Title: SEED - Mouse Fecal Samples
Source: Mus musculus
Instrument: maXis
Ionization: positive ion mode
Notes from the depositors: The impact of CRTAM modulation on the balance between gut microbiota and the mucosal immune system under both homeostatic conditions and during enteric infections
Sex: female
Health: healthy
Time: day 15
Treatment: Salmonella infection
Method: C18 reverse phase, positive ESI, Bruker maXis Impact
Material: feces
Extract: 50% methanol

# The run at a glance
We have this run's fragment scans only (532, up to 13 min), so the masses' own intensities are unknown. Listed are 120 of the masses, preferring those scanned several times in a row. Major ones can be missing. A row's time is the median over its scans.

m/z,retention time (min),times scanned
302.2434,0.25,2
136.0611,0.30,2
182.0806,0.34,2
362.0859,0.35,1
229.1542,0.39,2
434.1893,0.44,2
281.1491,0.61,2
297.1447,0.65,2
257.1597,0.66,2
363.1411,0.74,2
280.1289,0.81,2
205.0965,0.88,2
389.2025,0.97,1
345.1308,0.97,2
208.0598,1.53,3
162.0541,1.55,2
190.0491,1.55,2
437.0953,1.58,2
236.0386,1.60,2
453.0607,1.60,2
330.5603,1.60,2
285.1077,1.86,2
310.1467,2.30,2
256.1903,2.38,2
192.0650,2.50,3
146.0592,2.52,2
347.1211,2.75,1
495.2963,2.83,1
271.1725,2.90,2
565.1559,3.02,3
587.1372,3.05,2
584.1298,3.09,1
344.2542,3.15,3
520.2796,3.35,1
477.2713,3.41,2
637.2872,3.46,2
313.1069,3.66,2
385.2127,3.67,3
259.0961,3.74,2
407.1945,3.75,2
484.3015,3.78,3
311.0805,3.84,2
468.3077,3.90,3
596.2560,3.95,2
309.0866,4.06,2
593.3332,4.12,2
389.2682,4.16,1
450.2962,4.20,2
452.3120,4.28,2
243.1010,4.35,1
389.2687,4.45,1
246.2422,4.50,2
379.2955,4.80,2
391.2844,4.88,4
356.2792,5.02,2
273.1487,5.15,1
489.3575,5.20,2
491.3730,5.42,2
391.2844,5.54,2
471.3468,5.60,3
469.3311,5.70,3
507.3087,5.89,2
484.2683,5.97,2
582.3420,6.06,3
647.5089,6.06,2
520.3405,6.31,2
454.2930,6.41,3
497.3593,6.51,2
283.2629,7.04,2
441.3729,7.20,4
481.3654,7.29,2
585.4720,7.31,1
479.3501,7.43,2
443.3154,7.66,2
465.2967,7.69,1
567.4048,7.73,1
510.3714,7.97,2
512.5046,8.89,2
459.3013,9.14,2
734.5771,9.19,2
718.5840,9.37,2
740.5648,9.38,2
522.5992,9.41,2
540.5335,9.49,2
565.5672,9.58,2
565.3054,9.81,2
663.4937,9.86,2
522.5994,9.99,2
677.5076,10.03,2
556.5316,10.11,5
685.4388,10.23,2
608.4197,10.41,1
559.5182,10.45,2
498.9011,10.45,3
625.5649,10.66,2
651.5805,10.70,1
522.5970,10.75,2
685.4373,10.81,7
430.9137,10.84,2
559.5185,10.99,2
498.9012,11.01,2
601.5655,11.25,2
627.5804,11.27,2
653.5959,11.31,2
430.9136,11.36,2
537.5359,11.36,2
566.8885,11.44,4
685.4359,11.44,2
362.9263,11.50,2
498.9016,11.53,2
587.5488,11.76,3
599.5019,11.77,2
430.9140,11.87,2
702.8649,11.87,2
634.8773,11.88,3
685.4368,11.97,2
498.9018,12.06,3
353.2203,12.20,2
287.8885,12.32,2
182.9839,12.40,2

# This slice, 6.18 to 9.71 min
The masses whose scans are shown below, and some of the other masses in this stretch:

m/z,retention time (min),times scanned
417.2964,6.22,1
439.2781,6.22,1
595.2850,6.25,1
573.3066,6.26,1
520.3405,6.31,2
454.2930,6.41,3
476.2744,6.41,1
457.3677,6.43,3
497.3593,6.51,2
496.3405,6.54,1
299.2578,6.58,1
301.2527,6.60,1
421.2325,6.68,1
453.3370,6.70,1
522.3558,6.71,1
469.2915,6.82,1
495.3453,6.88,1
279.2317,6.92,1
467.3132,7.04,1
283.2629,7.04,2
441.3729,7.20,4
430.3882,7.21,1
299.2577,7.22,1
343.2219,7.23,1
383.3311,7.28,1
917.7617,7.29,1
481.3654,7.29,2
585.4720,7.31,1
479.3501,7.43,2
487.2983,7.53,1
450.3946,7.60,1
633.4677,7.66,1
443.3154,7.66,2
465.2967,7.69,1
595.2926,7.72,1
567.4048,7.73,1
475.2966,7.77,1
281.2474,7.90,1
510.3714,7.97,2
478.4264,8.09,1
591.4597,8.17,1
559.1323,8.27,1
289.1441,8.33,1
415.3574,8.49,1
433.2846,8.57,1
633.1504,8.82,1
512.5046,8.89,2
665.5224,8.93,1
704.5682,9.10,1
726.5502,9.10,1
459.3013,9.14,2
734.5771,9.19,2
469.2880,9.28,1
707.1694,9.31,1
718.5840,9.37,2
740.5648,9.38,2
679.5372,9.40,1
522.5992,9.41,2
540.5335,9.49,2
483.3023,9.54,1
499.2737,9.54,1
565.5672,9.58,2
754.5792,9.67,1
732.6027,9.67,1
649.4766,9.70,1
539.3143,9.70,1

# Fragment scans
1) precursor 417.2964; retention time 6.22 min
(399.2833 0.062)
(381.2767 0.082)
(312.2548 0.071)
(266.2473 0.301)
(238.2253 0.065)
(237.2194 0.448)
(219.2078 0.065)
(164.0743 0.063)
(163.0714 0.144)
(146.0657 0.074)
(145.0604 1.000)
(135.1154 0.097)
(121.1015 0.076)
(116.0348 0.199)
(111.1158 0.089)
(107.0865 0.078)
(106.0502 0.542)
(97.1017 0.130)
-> Tentative composition C21H41N2O6+. A better scan would help confirm this. Confidence 0.73.
Candidates for C21H40N2O6 [M+H]+, with the chance of each: CCCCCCCCCCCCCC(O)CC(=O)NCC(=O)NC(CO)C(=O)O (in silico) 0.09; CC(C)CCCCCCCCCCC(O)CC(=O)NCC(=O)NC(CO)C(=O)O (in silico) 0.04; none of these 0.87
Peak formulas, by exact mass: 399.2833 = C21H39N2O5+; 266.2473 = C17H32NO+; 237.2194 = C16H29O+; 163.0714 = C5H11N2O4+; 145.0604 = C5H9N2O3+; 135.1154 = C10H15+; 121.1015 = C9H13+; 111.1158 = C8H15+; 106.0502 = C3H8NO3+

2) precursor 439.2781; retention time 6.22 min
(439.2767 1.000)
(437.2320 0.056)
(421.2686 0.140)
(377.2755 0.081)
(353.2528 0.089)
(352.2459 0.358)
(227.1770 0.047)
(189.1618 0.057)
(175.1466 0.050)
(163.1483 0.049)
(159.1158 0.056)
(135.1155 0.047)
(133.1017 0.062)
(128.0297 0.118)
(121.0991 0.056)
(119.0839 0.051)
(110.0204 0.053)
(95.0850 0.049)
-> Tentative composition C21H40N2NaO6+. A better scan would help confirm this. Confidence 0.69.
Peak formulas, by exact mass: 439.2767 = C21H40N2NaO6+ (precursor); 377.2755 = C20H38N2NaO3+; 175.1466 = C13H19+; 163.1483 = C12H19+; 159.1158 = C12H15+; 135.1155 = C10H15+; 110.0204 = C3H5NNaO2+; 95.0850 = C7H11+

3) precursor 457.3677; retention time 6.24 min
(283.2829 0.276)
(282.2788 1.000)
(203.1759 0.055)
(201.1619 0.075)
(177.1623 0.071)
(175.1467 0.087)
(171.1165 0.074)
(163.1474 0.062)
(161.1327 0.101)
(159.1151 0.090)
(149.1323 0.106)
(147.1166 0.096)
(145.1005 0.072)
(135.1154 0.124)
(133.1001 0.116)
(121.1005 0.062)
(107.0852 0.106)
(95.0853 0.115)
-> C30H49O3+; most likely C30H48O3 as [M+H]+. No structure assigned. Some main peaks are unassigned, so the spectrum may be mixed.

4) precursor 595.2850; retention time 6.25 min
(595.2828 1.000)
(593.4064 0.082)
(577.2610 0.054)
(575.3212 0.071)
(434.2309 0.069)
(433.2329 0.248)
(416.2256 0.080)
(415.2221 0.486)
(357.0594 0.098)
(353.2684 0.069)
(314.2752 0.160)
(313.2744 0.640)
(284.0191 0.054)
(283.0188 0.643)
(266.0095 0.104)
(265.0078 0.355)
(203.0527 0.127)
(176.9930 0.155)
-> Probably LPI 16:0, C25H49O12P, as [M+Na]+. Confidence 0.81.
Peak formulas, by exact mass: 595.2828 = C25H49NaO12P+ (precursor); 415.2221 = C19H37NaO6P+; 353.2684 = C21H37O4+; 265.0078 = C6H11NaO8P+; 203.0527 = C6H12NaO6+

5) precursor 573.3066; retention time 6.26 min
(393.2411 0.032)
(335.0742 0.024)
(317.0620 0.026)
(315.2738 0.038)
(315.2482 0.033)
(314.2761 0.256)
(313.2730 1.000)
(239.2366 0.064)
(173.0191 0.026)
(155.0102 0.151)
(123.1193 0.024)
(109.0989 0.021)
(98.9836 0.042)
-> Probably LPI 16:0, C25H49O12P, as [M+H]+. This ion alone may not settle the call. Confidence 0.74.
Peak formulas, by exact mass: 313.2730 = C19H37O3+; 239.2366 = C16H31O+; 155.0102 = C3H8O5P+; 98.9836 = H4O4P+

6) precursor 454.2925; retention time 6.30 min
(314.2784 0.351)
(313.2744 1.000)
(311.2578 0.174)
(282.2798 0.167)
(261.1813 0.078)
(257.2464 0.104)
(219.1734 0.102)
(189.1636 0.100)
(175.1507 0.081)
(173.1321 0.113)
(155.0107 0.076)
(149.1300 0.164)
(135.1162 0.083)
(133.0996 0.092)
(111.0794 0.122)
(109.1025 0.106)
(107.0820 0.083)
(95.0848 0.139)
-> LPE 16:0, C21H44NO7P, [M+H]+; lysophosphatidylethanolamine by its class-specific fragments.
Peak formulas, by exact mass: 311.2578 = C19H35O3+; 257.2464 = C16H33O2+; 219.1734 = C15H23O+; 189.1636 = C14H21+; 173.1321 = C13H17+; 135.1162 = C10H15+; 133.0996 = C10H13+; 111.0794 = C7H11O+; 95.0848 = C7H11+

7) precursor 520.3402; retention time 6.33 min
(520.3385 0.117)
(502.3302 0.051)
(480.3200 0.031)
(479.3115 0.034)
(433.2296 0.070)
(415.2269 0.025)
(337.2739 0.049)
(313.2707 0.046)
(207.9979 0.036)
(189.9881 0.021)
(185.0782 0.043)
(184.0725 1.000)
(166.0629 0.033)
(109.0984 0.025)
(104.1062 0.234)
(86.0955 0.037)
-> LPC 18:2, C26H50NO7P, [M+H]+; lysophosphatidylcholine by its class-specific fragments.
Peak formulas, by exact mass: 520.3385 = C26H51NO7P+ (precursor); 337.2739 = C21H37O3+; 313.2707 = C19H37O3+; 184.0725 = C5H15NO4P+; 104.1062 = C5H14NO+

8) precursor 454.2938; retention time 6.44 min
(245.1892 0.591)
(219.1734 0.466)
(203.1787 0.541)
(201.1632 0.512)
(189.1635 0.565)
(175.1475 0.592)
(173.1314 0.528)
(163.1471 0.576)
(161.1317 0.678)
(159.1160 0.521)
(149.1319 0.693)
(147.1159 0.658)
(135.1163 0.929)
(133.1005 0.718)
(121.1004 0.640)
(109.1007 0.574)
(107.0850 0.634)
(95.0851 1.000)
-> Probably LPE 16:0, C21H44NO7P, as [M+H]+. A better scan would help confirm this. Confidence 0.71.
Peak formulas, by exact mass: 245.1892 = C17H25O+; 219.1734 = C15H23O+; 203.1787 = C15H23+; 201.1632 = C15H21+; 189.1635 = C14H21+; 175.1475 = C13H19+; 173.1314 = C13H17+; 163.1471 = C12H19+; 161.1317 = C12H17+; 159.1160 = C12H15+; 149.1319 = C11H17+; 147.1159 = C11H15+; 135.1163 = C10H15+; 133.1005 = C10H13+; 121.1004 = C9H13+; 109.1007 = C8H13+; 107.0850 = C8H11+; 95.0851 = C7H11+

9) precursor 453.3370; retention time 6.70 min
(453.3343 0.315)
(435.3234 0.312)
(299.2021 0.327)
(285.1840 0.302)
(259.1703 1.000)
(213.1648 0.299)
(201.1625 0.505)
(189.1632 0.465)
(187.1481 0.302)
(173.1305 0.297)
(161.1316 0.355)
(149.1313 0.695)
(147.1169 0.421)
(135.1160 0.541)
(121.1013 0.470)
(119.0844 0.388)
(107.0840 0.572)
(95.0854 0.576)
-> The ion is C30H45O3+. Confidence 0.99. Class: Prenol lipids.
Peak formulas, by exact mass: 453.3343 = C30H45O3+ (precursor); 435.3234 = C30H43O2+; 285.1840 = C19H25O2+; 201.1625 = C15H21+; 189.1632 = C14H21+; 187.1481 = C14H19+; 161.1316 = C12H17+; 149.1313 = C11H17+; 147.1169 = C11H15+; 135.1160 = C10H15+; 121.1013 = C9H13+; 119.0844 = C9H11+; 107.0840 = C8H11+; 95.0854 = C7H11+

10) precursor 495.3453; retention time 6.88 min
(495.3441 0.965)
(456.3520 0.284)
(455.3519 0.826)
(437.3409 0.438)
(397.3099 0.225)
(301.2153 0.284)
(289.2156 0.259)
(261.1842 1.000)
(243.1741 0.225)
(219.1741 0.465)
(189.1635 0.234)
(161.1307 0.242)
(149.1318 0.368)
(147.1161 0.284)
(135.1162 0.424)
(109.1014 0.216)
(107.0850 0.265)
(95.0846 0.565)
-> C30H48NaO4+; most likely C30H48O4 as [M+Na]+. No structure assigned. Confidence 0.76.
Candidates for C30H48O4 [M+Na]+, with the chance of each: Hederagenin, CC1(C)CCC2(C(=O)O)CCC3(C)C(=CCC4C5(C)CCC(O)C(C)(CO)C5CCC43C)C2C1 0.06; CC1(C)CC(O)C2(C)CCC3(C)C(=CC(=O)C4C5(C)CCC(O)C(C)(CO)C5CCC43C)C2C1 0.05; Maslinic acid, CC1(C)CCC2(C(=O)O)CCC3(C)C(=CCC4C5(C)CC(O)C(O)C(C)(C)C5CCC43C)C2C1 0.04; Corosolic acid, CC1CCC2(C(=O)O)CCC3(C)C(=CCC4C5(C)CC(O)C(O)C(C)(C)C5CCC43C)C2C1C 0.03; none of these 0.82
Peak formulas, by exact mass: 495.3441 = C30H48NaO4+ (precursor); 455.3519 = C30H47O3+; 437.3409 = C30H45O2+; 397.3099 = C27H41O2+; 301.2153 = C20H29O2+; 289.2156 = C19H29O2+; 261.1842 = C17H25O2+; 243.1741 = C17H23O+; 219.1741 = C15H23O+; 189.1635 = C14H21+; 149.1318 = C11H17+; 147.1161 = C11H15+; 135.1162 = C10H15+; 109.1014 = C8H13+; 107.0850 = C8H11+; 95.0846 = C7H11+

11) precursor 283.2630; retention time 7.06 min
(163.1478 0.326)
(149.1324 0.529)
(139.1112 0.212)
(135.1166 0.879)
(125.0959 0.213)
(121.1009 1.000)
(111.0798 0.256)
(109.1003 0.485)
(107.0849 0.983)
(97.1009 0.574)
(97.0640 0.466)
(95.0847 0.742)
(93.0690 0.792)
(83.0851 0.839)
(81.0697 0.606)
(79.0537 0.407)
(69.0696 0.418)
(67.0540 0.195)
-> C18H35O2+; most likely C18H34O2 as [M+H]+. No structure assigned. Confidence 0.86.
Peak formulas, by exact mass: 149.1324 = C11H17+; 139.1112 = C9H15O+; 135.1166 = C10H15+; 125.0959 = C8H13O+; 121.1009 = C9H13+; 111.0798 = C7H11O+; 109.1003 = C8H13+; 107.0849 = C8H11+; 97.1009 = C7H13+; 97.0640 = C6H9O+; 95.0847 = C7H11+; 93.0690 = C7H9+; 83.0851 = C6H11+; 81.0697 = C6H9+; 79.0537 = C6H7+; 69.0696 = C5H9+; 67.0540 = C5H7+

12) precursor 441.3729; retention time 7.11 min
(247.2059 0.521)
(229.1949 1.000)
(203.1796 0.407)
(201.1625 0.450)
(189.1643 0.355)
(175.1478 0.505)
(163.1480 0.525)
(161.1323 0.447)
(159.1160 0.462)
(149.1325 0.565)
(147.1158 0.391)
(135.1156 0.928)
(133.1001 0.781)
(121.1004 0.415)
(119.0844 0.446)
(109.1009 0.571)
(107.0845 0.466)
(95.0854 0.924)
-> The ion is C30H49O2+. Confidence 1.00.
Peak formulas, by exact mass: 229.1949 = C17H25+; 203.1796 = C15H23+; 201.1625 = C15H21+; 175.1478 = C13H19+; 163.1480 = C12H19+; 161.1323 = C12H17+; 159.1160 = C12H15+; 149.1325 = C11H17+; 147.1158 = C11H15+; 135.1156 = C10H15+; 133.1001 = C10H13+; 121.1004 = C9H13+; 119.0844 = C9H11+; 109.1009 = C8H13+; 107.0845 = C8H11+; 95.0854 = C7H11+

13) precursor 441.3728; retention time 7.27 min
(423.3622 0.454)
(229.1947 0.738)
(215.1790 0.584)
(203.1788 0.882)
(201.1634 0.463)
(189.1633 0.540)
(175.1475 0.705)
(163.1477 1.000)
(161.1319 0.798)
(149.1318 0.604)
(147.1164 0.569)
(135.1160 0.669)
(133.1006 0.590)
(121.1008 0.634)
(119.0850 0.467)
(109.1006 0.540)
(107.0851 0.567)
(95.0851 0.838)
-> Soyaspongenol C, C30H48O2, [M+H]+, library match (level 2). SMILES CC1(C)C=CC2(C)CCC3(C)C(=CCC4C5(C)CCC(O)C(C)(CO)C5CCC43C)C2C1.
Peak formulas, by exact mass: 423.3622 = C30H47O+; 229.1947 = C17H25+; 215.1790 = C16H23+; 203.1788 = C15H23+; 201.1634 = C15H21+; 189.1633 = C14H21+; 175.1475 = C13H19+; 163.1477 = C12H19+; 161.1319 = C12H17+; 149.1318 = C11H17+; 147.1164 = C11H15+; 135.1160 = C10H15+; 133.1006 = C10H13+; 121.1008 = C9H13+; 119.0850 = C9H11+; 109.1006 = C8H13+; 107.0851 = C8H11+; 95.0851 = C7H11+

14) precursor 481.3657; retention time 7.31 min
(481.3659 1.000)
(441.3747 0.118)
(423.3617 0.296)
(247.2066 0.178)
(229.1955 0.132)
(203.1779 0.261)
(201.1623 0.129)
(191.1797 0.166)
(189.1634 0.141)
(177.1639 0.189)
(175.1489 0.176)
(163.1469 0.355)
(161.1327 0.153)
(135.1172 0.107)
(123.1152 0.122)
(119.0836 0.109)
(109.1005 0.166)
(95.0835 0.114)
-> C30H50NaO3+; most likely C30H50O3 as [M+Na]+. No structure assigned. Confidence 0.84.
Peak formulas, by exact mass: 481.3659 = C30H50NaO3+ (precursor); 423.3617 = C30H47O+; 203.1779 = C15H23+; 201.1623 = C15H21+; 189.1634 = C14H21+; 177.1639 = C13H21+; 163.1469 = C12H19+; 161.1327 = C12H17+; 135.1172 = C10H15+; 109.1005 = C8H13+

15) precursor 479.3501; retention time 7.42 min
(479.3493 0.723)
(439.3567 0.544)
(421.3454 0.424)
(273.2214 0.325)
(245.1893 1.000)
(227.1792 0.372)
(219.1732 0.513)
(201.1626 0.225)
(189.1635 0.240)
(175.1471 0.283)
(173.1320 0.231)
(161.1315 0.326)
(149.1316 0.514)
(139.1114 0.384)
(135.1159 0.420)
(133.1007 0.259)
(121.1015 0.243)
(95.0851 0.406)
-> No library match. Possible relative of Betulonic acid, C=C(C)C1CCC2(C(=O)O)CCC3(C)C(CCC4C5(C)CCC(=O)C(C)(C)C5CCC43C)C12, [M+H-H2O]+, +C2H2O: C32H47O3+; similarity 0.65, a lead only. Candidate ion formulas, none certain: C32H47O3+ 0.48. Fragments with one fitting formula: 173.1320 C13H17+, 161.1315 C12H17+, 149.1316 C11H17+, 139.1114 C9H15O+, 135.1159 C10H15+, 133.1007 C10H13+, 121.1015 C9H13+, 95.0851 C7H11+.

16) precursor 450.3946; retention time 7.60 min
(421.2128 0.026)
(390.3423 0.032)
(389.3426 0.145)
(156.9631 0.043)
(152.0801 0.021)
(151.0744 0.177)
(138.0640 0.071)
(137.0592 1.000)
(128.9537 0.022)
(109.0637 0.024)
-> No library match. Candidate ion formulas, none certain: C28H52NO3+ 0.72. The first would be C28H51NO3 as [M+H]+. If C28H52NO3+: assigned ions: 151.0744 C9H11O2+, 137.0592 C8H9O2+.

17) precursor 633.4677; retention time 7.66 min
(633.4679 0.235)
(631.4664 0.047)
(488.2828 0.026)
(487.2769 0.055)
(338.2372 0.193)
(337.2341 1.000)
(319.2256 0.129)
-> C36H66NaO7+; most likely C36H66O7 as [M+Na]+. No structure assigned. Confidence 0.71.
Candidates for C36H66O7 [M+Na]+, with the chance of each: CCCCCC=CCC(O)C(O)CCCCCCCC(=O)OC(CCCCCCCC(=O)O)C(O)CC=CCCCCC (in silico) 0.06; CCCCCC=CCC(O)C(O)CCCCCCCC(=O)OC(CC=CCCCCC)C(O)CCCCCCCC(=O)O (in silico) 0.03; CCCCCCC(O)CC=CCCCCCCC(O)C(=O)OC(CCCCCCC=CCC(O)CCCCCC)C(=O)O (in silico) 0.03; none of these 0.88
Peak formulas, by exact mass: 319.2256 = C20H31O3+

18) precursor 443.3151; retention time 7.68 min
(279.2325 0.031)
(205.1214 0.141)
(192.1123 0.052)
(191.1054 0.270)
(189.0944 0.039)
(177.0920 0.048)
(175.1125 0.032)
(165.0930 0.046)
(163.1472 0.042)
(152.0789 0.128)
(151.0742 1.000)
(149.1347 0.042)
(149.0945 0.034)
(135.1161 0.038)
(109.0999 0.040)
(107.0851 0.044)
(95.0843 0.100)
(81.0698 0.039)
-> Tentatively CC(=CCCC1(C)CCc2c(C)c(O)cc(C)c2O1)CCC=C(C)CCCC(C)C(=O)O or a related isomer (C28H42O4, [M+H]+). Confidence 0.52.
Candidates for C28H42O4 [M+H]+, with the chance of each: CC(=CCCC1(C)CCc2c(C)c(O)cc(C)c2O1)CCC=C(C)CCCC(C)C(=O)O 0.08; COc1cc(C)c2c(c1)CCC(C)(CCC=C(C)CCC=C(C)CCCC(C)C(=O)O)O2 0.08; CC(=CCCC1(C)CCc2cc(O)c(C)c(C)c2O1)CCC=C(C)CCCC(C)C(=O)O (in silico) 0.07; COC(=O)C(C)CCCC(C)=CCCC(C)=CCCC1(C)CCc2cc(O)cc(C)c2O1 0.04; none of these 0.73
Peak formulas, by exact mass: 205.1214 = C13H17O2+; 191.1054 = C12H15O2+; 163.1472 = C12H19+; 151.0742 = C9H11O2+; 107.0851 = C8H11+; 95.0843 = C7H11+

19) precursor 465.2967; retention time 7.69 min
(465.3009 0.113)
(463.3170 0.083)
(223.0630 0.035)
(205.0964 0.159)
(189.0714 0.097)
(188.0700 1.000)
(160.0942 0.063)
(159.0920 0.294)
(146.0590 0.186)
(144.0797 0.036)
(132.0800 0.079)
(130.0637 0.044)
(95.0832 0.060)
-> Comes out with scan 18, and together they fit one molecule, C28H42O4, as [M+H]+ there and [M+Na]+ here. The ion is then C28H42NaO4+.

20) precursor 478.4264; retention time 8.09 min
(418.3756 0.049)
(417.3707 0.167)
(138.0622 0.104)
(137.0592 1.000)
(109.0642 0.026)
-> Tentative composition C30H56NO3+. A better scan would help confirm this. Confidence 0.74.
Peak formulas, by exact mass: 417.3707 = C28H49O2+; 137.0592 = C8H9O2+

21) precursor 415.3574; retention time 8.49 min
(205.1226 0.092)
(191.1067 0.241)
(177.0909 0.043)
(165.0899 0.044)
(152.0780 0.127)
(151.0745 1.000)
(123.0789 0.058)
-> C28H47O2+; most likely C28H46O2 as [M+H]+. No structure assigned. Confidence 0.70. Class: Prenol lipids.
Candidates for C28H46O2 [M+H]+, with the chance of each: CC(C)=CCCC(C)CCCC(C)CCCC1(C)CCc2cc(O)c(C)c(C)c2O1 0.15; CC(C)=CCCC(C)CCCC(C)CCCC1(C)CCc2c(C)c(O)cc(C)c2O1 0.13; none of these 0.72
Peak formulas, by exact mass: 191.1067 = C12H15O2+; 177.0909 = C11H13O2+; 165.0899 = C10H13O2+; 151.0745 = C9H11O2+; 123.0789 = C8H11O+

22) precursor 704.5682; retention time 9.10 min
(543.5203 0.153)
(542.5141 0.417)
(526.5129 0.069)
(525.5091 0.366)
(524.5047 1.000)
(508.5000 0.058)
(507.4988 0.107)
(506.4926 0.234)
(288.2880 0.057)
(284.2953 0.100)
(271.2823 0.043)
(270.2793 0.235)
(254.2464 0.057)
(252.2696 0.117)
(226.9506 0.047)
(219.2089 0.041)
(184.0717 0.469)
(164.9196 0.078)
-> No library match. No confident formula. Losses from the precursor: C6H10O5 to 542.5141, C6H12O6 to 524.5047.

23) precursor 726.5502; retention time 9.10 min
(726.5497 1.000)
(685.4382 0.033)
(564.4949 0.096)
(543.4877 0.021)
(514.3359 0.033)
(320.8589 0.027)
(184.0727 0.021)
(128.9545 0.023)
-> Probably HexCer 33:0;O3, C39H77NO9, as [M+Na]+. This ion alone may not settle the call. Confidence 0.84.

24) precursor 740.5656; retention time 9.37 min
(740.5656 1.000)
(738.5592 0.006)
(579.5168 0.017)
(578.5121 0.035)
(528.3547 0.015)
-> Probably HexCer 34:0;O3, C40H79NO9, as [M+Na]+. This ion alone may not settle the call. Confidence 0.89.

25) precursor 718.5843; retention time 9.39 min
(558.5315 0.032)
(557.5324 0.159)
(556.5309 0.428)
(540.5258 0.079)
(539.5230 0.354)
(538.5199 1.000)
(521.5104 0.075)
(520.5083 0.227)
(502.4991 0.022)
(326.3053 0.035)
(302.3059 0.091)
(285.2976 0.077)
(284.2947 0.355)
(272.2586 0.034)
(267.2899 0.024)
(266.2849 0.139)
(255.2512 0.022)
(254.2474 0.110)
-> Appears at about the same time as scan 24, and together they fit one molecule, C40H79NO9, as [M+Na]+ there and [M+H]+ here. That would make the ion C40H80NO9+.

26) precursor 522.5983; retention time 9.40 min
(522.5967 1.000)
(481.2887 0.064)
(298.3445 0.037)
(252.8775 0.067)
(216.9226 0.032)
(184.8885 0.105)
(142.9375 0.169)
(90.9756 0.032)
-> Likely inorganic or metal-containing ion. Confidence 0.80.

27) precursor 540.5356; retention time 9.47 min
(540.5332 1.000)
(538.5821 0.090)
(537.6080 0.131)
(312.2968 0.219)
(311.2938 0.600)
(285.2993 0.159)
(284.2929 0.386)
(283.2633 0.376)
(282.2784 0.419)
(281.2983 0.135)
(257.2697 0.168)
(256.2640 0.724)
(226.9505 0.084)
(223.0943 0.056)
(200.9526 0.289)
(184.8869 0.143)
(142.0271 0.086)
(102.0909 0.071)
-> The ion is C34H70NO3+. A better scan would help confirm this.

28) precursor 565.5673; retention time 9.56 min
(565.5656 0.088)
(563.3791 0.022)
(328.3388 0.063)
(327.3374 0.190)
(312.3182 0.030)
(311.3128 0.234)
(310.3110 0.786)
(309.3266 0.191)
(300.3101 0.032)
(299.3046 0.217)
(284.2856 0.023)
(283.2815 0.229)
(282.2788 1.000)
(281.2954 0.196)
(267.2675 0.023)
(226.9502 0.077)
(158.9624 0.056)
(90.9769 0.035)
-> Tentative composition C36H73N2O2+. This spectrum alone may not be enough to confirm it.

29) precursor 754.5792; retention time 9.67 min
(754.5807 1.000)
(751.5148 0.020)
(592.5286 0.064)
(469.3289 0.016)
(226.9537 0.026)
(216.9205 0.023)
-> Probably HexCer 35:0;O3, C41H81NO9, as [M+Na]+.

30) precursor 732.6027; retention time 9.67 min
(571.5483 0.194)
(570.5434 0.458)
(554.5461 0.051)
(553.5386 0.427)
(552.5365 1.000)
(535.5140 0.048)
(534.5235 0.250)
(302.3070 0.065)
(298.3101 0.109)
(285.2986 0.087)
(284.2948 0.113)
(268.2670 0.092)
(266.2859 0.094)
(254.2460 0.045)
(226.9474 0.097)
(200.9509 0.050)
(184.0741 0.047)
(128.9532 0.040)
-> The ion is C41H82NO9+. Confidence 0.99. Class: Sphingolipids.
Peak formulas, by exact mass: 570.5434 = C35H72NO4+; 554.5461 = C35H72NO3+; 534.5235 = C35H68NO2+; 298.3101 = C19H40NO+; 284.2948 = C18H38NO+; 254.2460 = C16H32NO+

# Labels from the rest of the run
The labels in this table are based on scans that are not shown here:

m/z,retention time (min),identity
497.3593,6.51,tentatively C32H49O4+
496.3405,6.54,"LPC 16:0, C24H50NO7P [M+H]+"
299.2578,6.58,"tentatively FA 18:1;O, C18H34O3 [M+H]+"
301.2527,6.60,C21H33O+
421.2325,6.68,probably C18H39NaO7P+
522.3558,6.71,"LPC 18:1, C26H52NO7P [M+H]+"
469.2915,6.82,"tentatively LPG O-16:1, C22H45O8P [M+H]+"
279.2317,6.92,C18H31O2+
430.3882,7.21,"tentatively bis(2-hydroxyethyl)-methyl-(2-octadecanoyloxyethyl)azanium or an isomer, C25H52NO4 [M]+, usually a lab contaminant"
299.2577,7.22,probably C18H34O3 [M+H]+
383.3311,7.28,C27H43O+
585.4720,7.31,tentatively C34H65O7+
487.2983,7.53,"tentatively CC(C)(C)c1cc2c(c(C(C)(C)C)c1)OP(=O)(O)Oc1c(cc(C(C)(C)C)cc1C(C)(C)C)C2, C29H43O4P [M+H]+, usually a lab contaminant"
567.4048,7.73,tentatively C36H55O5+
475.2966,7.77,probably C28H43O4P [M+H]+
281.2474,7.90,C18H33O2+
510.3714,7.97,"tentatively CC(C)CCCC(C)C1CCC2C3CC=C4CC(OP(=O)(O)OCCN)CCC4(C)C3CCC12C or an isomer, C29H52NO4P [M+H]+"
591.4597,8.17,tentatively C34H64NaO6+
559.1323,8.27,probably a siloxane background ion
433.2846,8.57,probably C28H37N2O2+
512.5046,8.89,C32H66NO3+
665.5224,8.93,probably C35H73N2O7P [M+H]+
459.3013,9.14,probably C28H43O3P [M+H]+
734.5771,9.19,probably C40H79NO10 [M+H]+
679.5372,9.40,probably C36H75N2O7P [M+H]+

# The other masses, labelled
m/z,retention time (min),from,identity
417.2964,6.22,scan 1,tentatively C21H41N2O6+
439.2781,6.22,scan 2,tentatively C21H40N2NaO6+
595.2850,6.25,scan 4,"likely LPI 16:0, C25H49O12P [M+Na]+"
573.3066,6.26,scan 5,"likely LPI 16:0, C25H49O12P [M+H]+"
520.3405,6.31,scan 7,"LPC 18:2, C26H50NO7P [M+H]+"
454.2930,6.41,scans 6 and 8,"LPE 16:0, C21H44NO7P [M+H]+"
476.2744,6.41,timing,probably [M+Na]+ of the molecule that gives 454.2930 (LPE 16:0)
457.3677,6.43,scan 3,probably C30H48O3 [M+H]+ (the spectrum may be mixed)
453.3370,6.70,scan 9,C30H45O3+
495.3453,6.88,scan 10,probably C30H48O4 [M+Na]+
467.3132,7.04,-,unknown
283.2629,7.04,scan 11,probably C18H34O2 [M+H]+
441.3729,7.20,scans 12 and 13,"putatively Soyaspongenol C, C30H48O2 [M+H]+"
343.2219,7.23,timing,probably [M+2Na-H]+ of the molecule that gives 299.2577 (C18H34O3)
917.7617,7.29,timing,probably [2M+H]+ of the molecule that gives 481.3654 (C30H50O3)
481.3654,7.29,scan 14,probably C30H50O3 [M+Na]+
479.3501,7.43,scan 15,unknown
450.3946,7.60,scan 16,unknown
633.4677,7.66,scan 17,probably C36H66O7 [M+Na]+
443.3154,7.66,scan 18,"tentatively CC(=CCCC1(C)CCc2c(C)c(O)cc(C)c2O1)CCC=C(C)CCCC(C)C(=O)O or an isomer, C28H42O4 [M+H]+"
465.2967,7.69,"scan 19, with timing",probably [M+Na]+ of the molecule that gives 443.3154 (C28H42O4)
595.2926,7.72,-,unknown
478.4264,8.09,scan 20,tentatively C30H56NO3+
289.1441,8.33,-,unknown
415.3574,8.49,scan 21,probably C28H46O2 [M+H]+
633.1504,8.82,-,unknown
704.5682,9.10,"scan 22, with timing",probably [M+H]+ of the molecule that gives 726.5502 (likely HexCer 33:0;O3)
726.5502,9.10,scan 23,"likely HexCer 33:0;O3, C39H77NO9 [M+Na]+"
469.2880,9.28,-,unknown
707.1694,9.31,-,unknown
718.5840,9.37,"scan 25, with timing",probably [M+H]+ of the molecule that gives 740.5648 (likely HexCer 34:0;O3)
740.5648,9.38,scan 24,"likely HexCer 34:0;O3, C40H79NO9 [M+Na]+"
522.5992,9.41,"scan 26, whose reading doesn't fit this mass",unknown
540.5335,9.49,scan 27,probably C34H70NO3+
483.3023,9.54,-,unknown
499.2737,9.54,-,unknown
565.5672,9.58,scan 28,tentatively C36H73N2O2+
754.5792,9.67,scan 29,"likely HexCer 35:0;O3, C41H81NO9 [M+Na]+"
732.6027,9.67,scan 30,C41H82NO9+
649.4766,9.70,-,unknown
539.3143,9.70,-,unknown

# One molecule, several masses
- At 6.41 min, 2 masses probably come from one molecule, LPE 16:0 (C21H44NO7P): 454.2930 [M+H]+ and 476.2744 [M+Na]+.
- At 7.22 min, 2 masses probably come from one molecule, C18H34O3: 299.2577 [M+H]+ and 343.2219 [M+2Na-H]+.
- At 7.29 min, 2 masses probably come from one molecule, C30H50O3: 481.3654 [M+Na]+ and 917.7617 [2M+H]+.
- At 7.66 min, 2 masses probably come from one molecule, tentatively CC(=CCCC1(C)CCc2c(C)c(O)cc(C)c2O1)CCC=C(C)CCCC(C)C(=O)O or an isomer (C28H42O4): 443.3154 [M+H]+ and 465.2967 [M+Na]+.
- At 9.10 min, 2 masses probably come from one molecule, likely HexCer 33:0;O3 (C39H77NO9): 726.5502 [M+Na]+ and 704.5682 [M+H]+.
- At 9.38 min, 2 masses probably come from one molecule, likely HexCer 34:0;O3 (C40H79NO9): 740.5648 [M+Na]+ and 718.5840 [M+H]+.